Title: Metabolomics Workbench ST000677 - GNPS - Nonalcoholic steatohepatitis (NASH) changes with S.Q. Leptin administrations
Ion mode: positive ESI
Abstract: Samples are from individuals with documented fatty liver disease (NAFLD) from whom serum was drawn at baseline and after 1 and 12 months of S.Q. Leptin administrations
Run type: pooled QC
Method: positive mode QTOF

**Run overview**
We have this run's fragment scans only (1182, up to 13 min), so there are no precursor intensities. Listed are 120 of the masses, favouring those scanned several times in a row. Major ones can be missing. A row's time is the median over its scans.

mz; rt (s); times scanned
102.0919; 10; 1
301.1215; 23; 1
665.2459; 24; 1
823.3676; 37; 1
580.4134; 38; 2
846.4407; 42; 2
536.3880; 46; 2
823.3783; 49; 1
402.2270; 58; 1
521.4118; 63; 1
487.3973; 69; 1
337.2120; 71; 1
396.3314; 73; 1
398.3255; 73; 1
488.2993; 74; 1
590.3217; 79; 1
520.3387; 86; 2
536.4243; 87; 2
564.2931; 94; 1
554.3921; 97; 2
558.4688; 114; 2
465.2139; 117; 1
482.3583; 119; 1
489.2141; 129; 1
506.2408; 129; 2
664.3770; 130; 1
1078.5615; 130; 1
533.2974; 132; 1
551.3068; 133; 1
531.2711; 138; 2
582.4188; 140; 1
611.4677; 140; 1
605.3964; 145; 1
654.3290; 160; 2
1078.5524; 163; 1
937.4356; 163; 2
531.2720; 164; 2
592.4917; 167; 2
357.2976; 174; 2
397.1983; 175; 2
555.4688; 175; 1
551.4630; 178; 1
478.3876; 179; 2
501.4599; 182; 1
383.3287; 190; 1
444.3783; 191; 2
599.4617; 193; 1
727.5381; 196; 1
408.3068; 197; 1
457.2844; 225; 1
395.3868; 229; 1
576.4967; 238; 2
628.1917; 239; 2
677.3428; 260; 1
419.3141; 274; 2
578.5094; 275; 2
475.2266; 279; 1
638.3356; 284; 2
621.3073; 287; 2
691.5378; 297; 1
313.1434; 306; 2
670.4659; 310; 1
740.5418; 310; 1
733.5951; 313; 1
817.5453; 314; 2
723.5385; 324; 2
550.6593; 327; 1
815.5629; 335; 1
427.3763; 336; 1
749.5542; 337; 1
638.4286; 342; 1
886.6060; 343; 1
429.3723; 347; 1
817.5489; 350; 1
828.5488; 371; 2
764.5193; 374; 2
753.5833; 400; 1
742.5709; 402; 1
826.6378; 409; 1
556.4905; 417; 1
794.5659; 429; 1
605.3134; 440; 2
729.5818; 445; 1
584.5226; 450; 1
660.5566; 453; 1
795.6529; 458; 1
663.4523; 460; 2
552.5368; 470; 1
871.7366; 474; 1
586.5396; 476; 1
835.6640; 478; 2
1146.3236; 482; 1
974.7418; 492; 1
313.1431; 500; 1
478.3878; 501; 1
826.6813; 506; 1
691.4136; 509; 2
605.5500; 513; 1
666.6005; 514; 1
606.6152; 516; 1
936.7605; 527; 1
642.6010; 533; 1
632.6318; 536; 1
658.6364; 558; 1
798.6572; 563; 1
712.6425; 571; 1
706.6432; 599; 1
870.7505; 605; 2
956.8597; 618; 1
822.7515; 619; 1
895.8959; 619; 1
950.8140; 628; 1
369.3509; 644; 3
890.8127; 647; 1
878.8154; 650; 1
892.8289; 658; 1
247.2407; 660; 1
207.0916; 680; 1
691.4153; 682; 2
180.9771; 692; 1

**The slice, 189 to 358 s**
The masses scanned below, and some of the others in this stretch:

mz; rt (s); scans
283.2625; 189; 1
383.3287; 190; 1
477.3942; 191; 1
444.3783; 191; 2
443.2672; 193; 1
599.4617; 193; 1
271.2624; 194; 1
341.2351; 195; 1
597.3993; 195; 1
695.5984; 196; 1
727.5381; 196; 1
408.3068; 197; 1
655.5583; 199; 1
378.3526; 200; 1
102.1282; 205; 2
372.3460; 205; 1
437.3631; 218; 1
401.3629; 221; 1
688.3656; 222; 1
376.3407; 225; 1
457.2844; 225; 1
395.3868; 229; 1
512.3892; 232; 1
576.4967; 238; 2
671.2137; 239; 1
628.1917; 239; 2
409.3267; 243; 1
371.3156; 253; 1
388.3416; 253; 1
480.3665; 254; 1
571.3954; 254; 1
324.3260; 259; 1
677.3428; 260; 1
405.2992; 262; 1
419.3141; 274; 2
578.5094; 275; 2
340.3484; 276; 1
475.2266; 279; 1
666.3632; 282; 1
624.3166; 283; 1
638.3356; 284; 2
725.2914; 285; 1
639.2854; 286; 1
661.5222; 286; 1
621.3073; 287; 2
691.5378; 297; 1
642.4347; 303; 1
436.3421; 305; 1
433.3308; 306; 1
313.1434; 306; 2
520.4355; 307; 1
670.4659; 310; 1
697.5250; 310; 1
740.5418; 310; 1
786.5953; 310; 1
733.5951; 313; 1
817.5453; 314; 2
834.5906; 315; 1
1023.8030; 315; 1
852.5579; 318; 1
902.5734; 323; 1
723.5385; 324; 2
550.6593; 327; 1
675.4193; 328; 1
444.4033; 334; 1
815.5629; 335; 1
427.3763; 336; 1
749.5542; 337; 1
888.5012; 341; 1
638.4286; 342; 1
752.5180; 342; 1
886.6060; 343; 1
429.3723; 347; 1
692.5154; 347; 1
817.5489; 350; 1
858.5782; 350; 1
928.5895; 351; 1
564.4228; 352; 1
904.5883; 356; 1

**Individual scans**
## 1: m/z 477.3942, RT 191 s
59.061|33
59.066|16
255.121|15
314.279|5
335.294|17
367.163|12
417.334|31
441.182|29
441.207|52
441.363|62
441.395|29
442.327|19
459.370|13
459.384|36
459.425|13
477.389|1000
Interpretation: Precursor loses H2O to 459.384. Small ions: 59.061 C2H7N2+. Formula: undetermined. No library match.

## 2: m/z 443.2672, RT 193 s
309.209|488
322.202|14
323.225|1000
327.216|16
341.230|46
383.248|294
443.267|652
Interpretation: Precursor loses C2H4O2 to 383.248. Candidate ion formulas, none certain: C21H39N4O4S+, score 0.14. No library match.

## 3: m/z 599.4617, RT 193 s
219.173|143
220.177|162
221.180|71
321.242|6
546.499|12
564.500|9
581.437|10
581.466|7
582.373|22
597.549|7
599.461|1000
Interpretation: Ion formula probably C36H64NaO5+. This ion alone may not settle the call.

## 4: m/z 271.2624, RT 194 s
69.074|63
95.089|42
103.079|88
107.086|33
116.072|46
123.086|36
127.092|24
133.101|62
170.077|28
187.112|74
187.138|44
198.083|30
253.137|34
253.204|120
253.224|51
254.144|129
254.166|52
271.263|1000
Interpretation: Formula: undetermined. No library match.

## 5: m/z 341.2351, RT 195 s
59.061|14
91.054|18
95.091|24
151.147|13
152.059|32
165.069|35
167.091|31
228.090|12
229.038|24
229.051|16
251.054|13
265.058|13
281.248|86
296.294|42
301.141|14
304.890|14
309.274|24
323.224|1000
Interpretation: Probably not a sample metabolite as such: calcium adduct ion, CaC18H37O3+.

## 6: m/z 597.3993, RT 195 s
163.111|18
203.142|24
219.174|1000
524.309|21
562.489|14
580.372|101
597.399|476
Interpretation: Candidate ion formulas, none certain: C34H53N4O5+, score 0.33. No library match.

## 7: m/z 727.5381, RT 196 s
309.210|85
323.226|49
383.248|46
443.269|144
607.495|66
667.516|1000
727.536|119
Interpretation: Candidate ion formulas, none certain: C38H81O8P2+, score 0.19. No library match.

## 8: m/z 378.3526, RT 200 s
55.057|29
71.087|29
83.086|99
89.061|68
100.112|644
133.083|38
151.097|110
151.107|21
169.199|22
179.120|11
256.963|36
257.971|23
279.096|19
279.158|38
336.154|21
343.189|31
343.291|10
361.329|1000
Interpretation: Small ions: 100.112 C6H14N+, 83.086 C6H11+. Formula: undetermined. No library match.

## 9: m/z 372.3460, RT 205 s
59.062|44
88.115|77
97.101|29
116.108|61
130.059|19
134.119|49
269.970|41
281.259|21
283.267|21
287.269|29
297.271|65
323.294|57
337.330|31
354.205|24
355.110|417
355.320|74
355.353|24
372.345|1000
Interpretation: Ion formula probably C22H46NO3+.

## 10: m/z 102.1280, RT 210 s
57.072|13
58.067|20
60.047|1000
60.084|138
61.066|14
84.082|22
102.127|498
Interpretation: Ion formula probably C6H16N+.

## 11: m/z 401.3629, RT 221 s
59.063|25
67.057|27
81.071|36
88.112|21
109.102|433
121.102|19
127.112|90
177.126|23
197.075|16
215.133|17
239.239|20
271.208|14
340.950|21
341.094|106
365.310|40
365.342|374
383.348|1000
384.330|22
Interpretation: Precursor loses 2 H2O to 365.342. Small ions: 109.102 C8H13+. Formula: undetermined. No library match.

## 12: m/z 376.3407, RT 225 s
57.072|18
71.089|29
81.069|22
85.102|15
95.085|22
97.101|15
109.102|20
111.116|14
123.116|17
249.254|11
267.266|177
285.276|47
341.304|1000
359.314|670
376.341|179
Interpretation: Ion C21H46NO4+, likely [M+NH4]+ of C21H42O4; structure open. Likely class: Glycerolipids.
Peaks: 341.304 C21H41O3+ (loss of H2O + NH3) | 359.314 C21H43O4+ (loss of NH3) | 376.341 C21H46NO4+ (precursor)

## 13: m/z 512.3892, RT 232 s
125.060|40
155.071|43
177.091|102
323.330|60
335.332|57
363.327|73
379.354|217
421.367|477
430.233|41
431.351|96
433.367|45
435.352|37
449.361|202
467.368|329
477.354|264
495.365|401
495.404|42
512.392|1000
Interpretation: Ion formula probably C29H54NO6+. A better scan would help confirm this.
Peaks: 125.060 C7H9O2+ | 155.071 C8H11O3+ | 177.091 C11H13O2+ | 323.330 C22H43O+ | 335.332 C23H43O+ | 363.327 C24H43O2+ | 421.367 C27H49O3+ (loss of C2H5NO3) | 431.351 C28H47O3+ | 433.367 C28H49O3+ (loss of CH5NO3) | 449.361 C28H49O4+ (loss of CH5NO2) | 477.354 C29H49O5+ (loss of H2O + NH3) | 495.365 C29H51O6+ (loss of NH3) | 512.392 C29H54NO6+ (precursor)

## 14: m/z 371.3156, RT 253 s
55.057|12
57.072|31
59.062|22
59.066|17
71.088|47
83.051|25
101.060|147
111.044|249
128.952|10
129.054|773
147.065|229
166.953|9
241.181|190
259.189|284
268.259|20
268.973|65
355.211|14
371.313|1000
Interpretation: [M+H]+ of Di(2-ethylhexyl) adipate (C22H42O4); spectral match. CCCCC(CC)COC(=O)CCCCC(=O)OCC(CC)CCCC.
Peaks: 101.060 C5H9O2+ | 111.044 C6H7O2+ | 129.054 C6H9O3+ | 147.065 C6H11O4+ | 241.181 C14H25O3+ (piece *C(=O)CCCCC(=O)OCC(CC)CCCC) | 259.189 C14H27O4+ (piece *OC(=O)CCCCC(=O)OCC(CC)CCCC) | 371.313 C22H43O4+ (precursor)

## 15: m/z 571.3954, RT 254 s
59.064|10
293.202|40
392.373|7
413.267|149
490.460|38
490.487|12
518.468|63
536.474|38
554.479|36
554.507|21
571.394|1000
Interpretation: Ion formula probably C33H56NaO6+. This ion alone may not settle the call.

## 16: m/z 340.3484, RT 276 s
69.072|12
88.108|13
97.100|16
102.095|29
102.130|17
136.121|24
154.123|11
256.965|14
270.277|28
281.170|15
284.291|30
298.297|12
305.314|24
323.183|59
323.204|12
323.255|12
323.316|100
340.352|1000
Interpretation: Precursor loses H2O + NH3 to 305.314. Small ions: 97.100 C7H13+. Formula: undetermined. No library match.

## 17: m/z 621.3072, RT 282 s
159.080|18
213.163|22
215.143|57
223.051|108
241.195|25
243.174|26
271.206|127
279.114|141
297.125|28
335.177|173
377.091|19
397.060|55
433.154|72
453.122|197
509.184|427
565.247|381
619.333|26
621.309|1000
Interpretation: Ion C33H51O7P2+, likely [M+H]+ of C33H50O7P2; structure open.
Peaks: 159.080 C11H11O+ | 213.163 C16H21+ | 215.143 C15H19O+ | 223.051 C11H12O3P+ | 241.195 C18H25+ | 243.174 C17H23O+ | 271.206 C19H27O+ | 279.114 C15H20O3P+ | 297.125 C15H22O4P+ | 335.177 C19H28O3P+ | 377.091 C15H23O7P2+ | 397.060 C17H19O7P2+ | 433.154 C19H31O7P2+ | 453.122 C21H27O7P2+ | 509.184 C25H35O7P2+ | 565.247 C29H43O7P2+ (loss of C4H8) | 621.309 C33H51O7P2+ (precursor)

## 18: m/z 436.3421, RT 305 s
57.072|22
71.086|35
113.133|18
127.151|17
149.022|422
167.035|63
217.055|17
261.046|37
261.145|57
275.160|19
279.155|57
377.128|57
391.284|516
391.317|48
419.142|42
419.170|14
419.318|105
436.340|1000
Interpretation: [M+NH4]+ of C26H42O4; a weak lead is Diisononyl phthalate, CC(C)CCCCCCOC(=O)c1ccccc1C(=O)OCCCCCCC(C)C or something close to it. A better scan would help confirm this.
Peaks: 71.086 C5H11+ | 149.022 C8H5O3+ | 391.284 C24H39O4+ (loss of C2H7N) | 436.340 C26H46NO4+ (precursor)
Structure candidates for C26H42O4 [M+NH4]+, most likely first: Diisononyl phthalate, CC(C)CCCCCCOC(=O)c1ccccc1C(=O)OCCCCCCC(C)C: 0.48 | Bis(3,5,5-trimethylhexyl) phthalate, CC(CCOC(=O)c1ccccc1C(=O)OCCC(C)CC(C)(C)C)CC(C)(C)C: 0.04 | none of these: 0.48

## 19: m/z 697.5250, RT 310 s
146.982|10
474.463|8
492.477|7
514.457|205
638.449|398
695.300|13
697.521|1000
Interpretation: Lipid SM 32:1;O2 (C37H75N2O6P, [M+Na]+); chains and positions are not fixed.
Peaks: 514.457 C32H61NNaO2+ | 638.449 C34H66NNaO6P+ (loss of C3H9N) | 697.521 C37H75N2NaO6P+ (precursor)

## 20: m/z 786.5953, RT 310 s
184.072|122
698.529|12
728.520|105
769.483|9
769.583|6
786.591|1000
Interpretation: [M+H]+ of PC 36:2, C44H84NO8P (rule-based lipid annotation).
Peaks: 698.529 C43H73NO4P+ | 728.520 C40H75NO8P+ (loss of C4H10) | 786.591 C44H85NO8P+ (precursor)

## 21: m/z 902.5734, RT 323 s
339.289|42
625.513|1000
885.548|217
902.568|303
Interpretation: Ion C47H85NO13P+, likely [M+NH4]+ of C47H81O13P; structure open. Likely class: Glycerophospholipids.
Peaks: 339.289 C21H39O3+ | 885.548 C47H82O13P+ (loss of NH3) | 902.568 C47H85NO13P+ (precursor)

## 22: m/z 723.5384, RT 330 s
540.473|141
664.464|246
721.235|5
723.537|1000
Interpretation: Ion C39H77N2NaO6P+, likely [M+Na]+ of C39H77N2O6P; structure open. Likely class: Sphingolipids.
Peaks: 540.473 C34H63NNaO2+ | 664.464 C36H68NNaO6P+ (loss of C3H9N) | 723.537 C39H77N2NaO6P+ (precursor)

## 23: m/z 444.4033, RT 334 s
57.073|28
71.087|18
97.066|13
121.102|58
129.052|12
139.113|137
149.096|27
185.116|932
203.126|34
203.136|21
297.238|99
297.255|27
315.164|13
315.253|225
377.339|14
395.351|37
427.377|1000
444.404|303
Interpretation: The ion is C26H54NO4+. Likely class: Fatty Acyls.
Peaks: 121.102 C9H13+ | 139.113 C9H15O+ | 185.116 C10H17O3+ | 315.253 C18H35O4+ | 427.377 C26H51O4+ (loss of NH3) | 444.404 C26H54NO4+ (precursor)

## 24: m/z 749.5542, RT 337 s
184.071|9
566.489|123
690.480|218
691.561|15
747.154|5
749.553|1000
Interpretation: Ion C41H79N2NaO6P+, likely [M+Na]+ of C41H79N2O6P; structure open.
Peaks: 690.480 C38H70NNaO6P+ (loss of C3H9N) | 749.553 C41H79N2NaO6P+ (precursor)

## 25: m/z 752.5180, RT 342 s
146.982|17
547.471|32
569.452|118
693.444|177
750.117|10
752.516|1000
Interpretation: Ion C40H76NNaO8P+, likely [M+Na]+ of C40H76NO8P; structure open. Likely class: Glycerophospholipids.
Peaks: 146.982 C2H5NaO4P+ | 693.444 C37H67NaO8P+ (loss of C3H9N) | 752.516 C40H76NNaO8P+ (precursor)

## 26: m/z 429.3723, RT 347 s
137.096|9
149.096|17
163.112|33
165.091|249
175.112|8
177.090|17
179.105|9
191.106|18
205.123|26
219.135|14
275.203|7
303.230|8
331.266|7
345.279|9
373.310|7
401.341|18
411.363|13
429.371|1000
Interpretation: The ion is C29H49O2+. Likely class: Prenol lipids.
Peaks: 149.096 C10H13O+ | 163.112 C11H15O+ | 165.091 C10H13O2+ | 177.090 C11H13O2+ | 191.106 C12H15O2+ | 401.341 C27H45O2+ (loss of C2H4) | 411.363 C29H47O+ (loss of H2O) | 429.371 C29H49O2+ (precursor)

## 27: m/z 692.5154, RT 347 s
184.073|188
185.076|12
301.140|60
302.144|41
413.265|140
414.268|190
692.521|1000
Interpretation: Ion formula probably C37H75NO8P+.
Peaks: 184.073 C5H15NO4P+ | 301.140 C11H26O7P+ | 413.265 C19H42O7P+ | 692.521 C37H75NO8P+ (precursor)

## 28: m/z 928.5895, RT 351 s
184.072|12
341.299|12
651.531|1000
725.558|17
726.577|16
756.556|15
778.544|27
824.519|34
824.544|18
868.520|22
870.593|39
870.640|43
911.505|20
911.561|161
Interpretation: Lipid: PI 40:6 (C49H83O13P, [M+NH4]+).
Peaks: 911.561 C49H84O13P+ (loss of NH3)

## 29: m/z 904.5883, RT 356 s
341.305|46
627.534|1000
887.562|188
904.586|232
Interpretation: Ion C47H87NO13P+, likely [M+NH4]+ of C47H83O13P; structure open. Likely class: Glycerophospholipids.
Peaks: 341.305 C21H41O3+ | 627.534 C41H71O4+ | 887.562 C47H84O13P+ (loss of NH3) | 904.586 C47H87NO13P+ (precursor)

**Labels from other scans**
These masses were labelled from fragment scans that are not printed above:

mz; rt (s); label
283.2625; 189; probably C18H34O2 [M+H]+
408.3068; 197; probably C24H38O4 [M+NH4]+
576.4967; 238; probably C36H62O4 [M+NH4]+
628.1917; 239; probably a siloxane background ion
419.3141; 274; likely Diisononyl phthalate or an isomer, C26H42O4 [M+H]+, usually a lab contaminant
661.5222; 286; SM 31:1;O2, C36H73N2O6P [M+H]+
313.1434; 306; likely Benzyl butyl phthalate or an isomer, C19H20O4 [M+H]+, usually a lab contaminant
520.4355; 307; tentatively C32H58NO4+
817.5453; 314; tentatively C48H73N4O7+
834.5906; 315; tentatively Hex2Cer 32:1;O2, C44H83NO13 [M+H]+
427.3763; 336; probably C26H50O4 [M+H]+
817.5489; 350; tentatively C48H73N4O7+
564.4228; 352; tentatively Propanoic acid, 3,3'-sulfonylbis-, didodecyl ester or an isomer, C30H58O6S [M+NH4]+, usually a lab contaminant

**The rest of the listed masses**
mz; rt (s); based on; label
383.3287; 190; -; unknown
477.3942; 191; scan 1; unknown
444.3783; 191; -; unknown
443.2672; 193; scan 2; unknown
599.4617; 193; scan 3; tentatively C36H64NaO5+
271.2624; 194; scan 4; unknown
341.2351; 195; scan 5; probably a calcium adduct ion
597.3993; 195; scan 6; unknown
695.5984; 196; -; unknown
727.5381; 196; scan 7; unknown
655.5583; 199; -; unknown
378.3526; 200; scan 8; unknown
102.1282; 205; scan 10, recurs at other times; tentatively C6H16N+ (perhaps background, or a peak's tail)
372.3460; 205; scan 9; tentatively C22H46NO3+
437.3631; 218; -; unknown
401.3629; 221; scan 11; unknown
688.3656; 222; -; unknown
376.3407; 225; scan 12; probably C21H42O4 [M+NH4]+
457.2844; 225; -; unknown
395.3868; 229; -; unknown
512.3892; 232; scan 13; tentatively C29H54NO6+
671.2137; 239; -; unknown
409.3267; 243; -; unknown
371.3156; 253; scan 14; putatively Di(2-ethylhexyl) adipate, C22H42O4 [M+H]+, usually a lab contaminant
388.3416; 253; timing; probably [M+NH4]+ of the molecule that gives 371.3156 (putatively Di(2-ethylhexyl) adipate), usually a lab contaminant
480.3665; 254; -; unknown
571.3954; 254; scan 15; tentatively C33H56NaO6+
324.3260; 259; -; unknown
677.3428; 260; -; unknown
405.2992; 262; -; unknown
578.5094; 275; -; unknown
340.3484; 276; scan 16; unknown
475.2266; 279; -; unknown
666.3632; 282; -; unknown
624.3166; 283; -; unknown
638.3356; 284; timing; probably [M+NH4]+ of the molecule that gives 621.3073 (C33H50O7P2)
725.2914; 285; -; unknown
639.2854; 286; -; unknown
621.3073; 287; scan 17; probably C33H50O7P2 [M+H]+
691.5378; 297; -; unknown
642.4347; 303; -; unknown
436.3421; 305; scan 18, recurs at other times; tentatively Diisononyl phthalate or an isomer, C26H42O4 [M+NH4]+, usually a lab contaminant (perhaps background, or a peak's tail)
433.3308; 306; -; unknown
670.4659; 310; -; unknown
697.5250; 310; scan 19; SM 32:1;O2, C37H75N2O6P [M+Na]+
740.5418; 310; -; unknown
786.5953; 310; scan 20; PC 36:2, C44H84NO8P [M+H]+
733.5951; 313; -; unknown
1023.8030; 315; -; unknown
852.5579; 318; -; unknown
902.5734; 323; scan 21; probably C47H81O13P [M+NH4]+
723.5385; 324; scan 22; probably C39H77N2O6P [M+Na]+
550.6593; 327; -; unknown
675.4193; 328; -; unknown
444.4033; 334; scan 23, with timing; probably [M+NH4]+ of the molecule that gives 427.3763 (C26H50O4)
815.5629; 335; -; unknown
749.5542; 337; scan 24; probably C41H79N2O6P [M+Na]+
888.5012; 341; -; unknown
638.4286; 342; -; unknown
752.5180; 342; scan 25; probably C40H76NO8P [M+Na]+
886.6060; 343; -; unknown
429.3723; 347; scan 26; C29H49O2+
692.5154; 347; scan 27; tentatively C37H75NO8P+
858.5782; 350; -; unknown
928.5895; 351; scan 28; PI 40:6, C49H83O13P [M+NH4]+
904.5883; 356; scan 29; probably C47H83O13P [M+NH4]+

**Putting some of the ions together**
- At 253 s, 2 masses probably come from one molecule, putatively Di(2-ethylhexyl) adipate (C22H42O4), usually a lab contaminant: 371.3156 [M+H]+ and 388.3416 [M+NH4]+.
- At 287 s, 2 masses probably come from one molecule, C33H50O7P2: 621.3073 [M+H]+ and 638.3356 [M+NH4]+.
- At 336 s, 2 masses probably come from one molecule, C26H50O4: 427.3763 [M+H]+ and 444.4033 [M+NH4]+.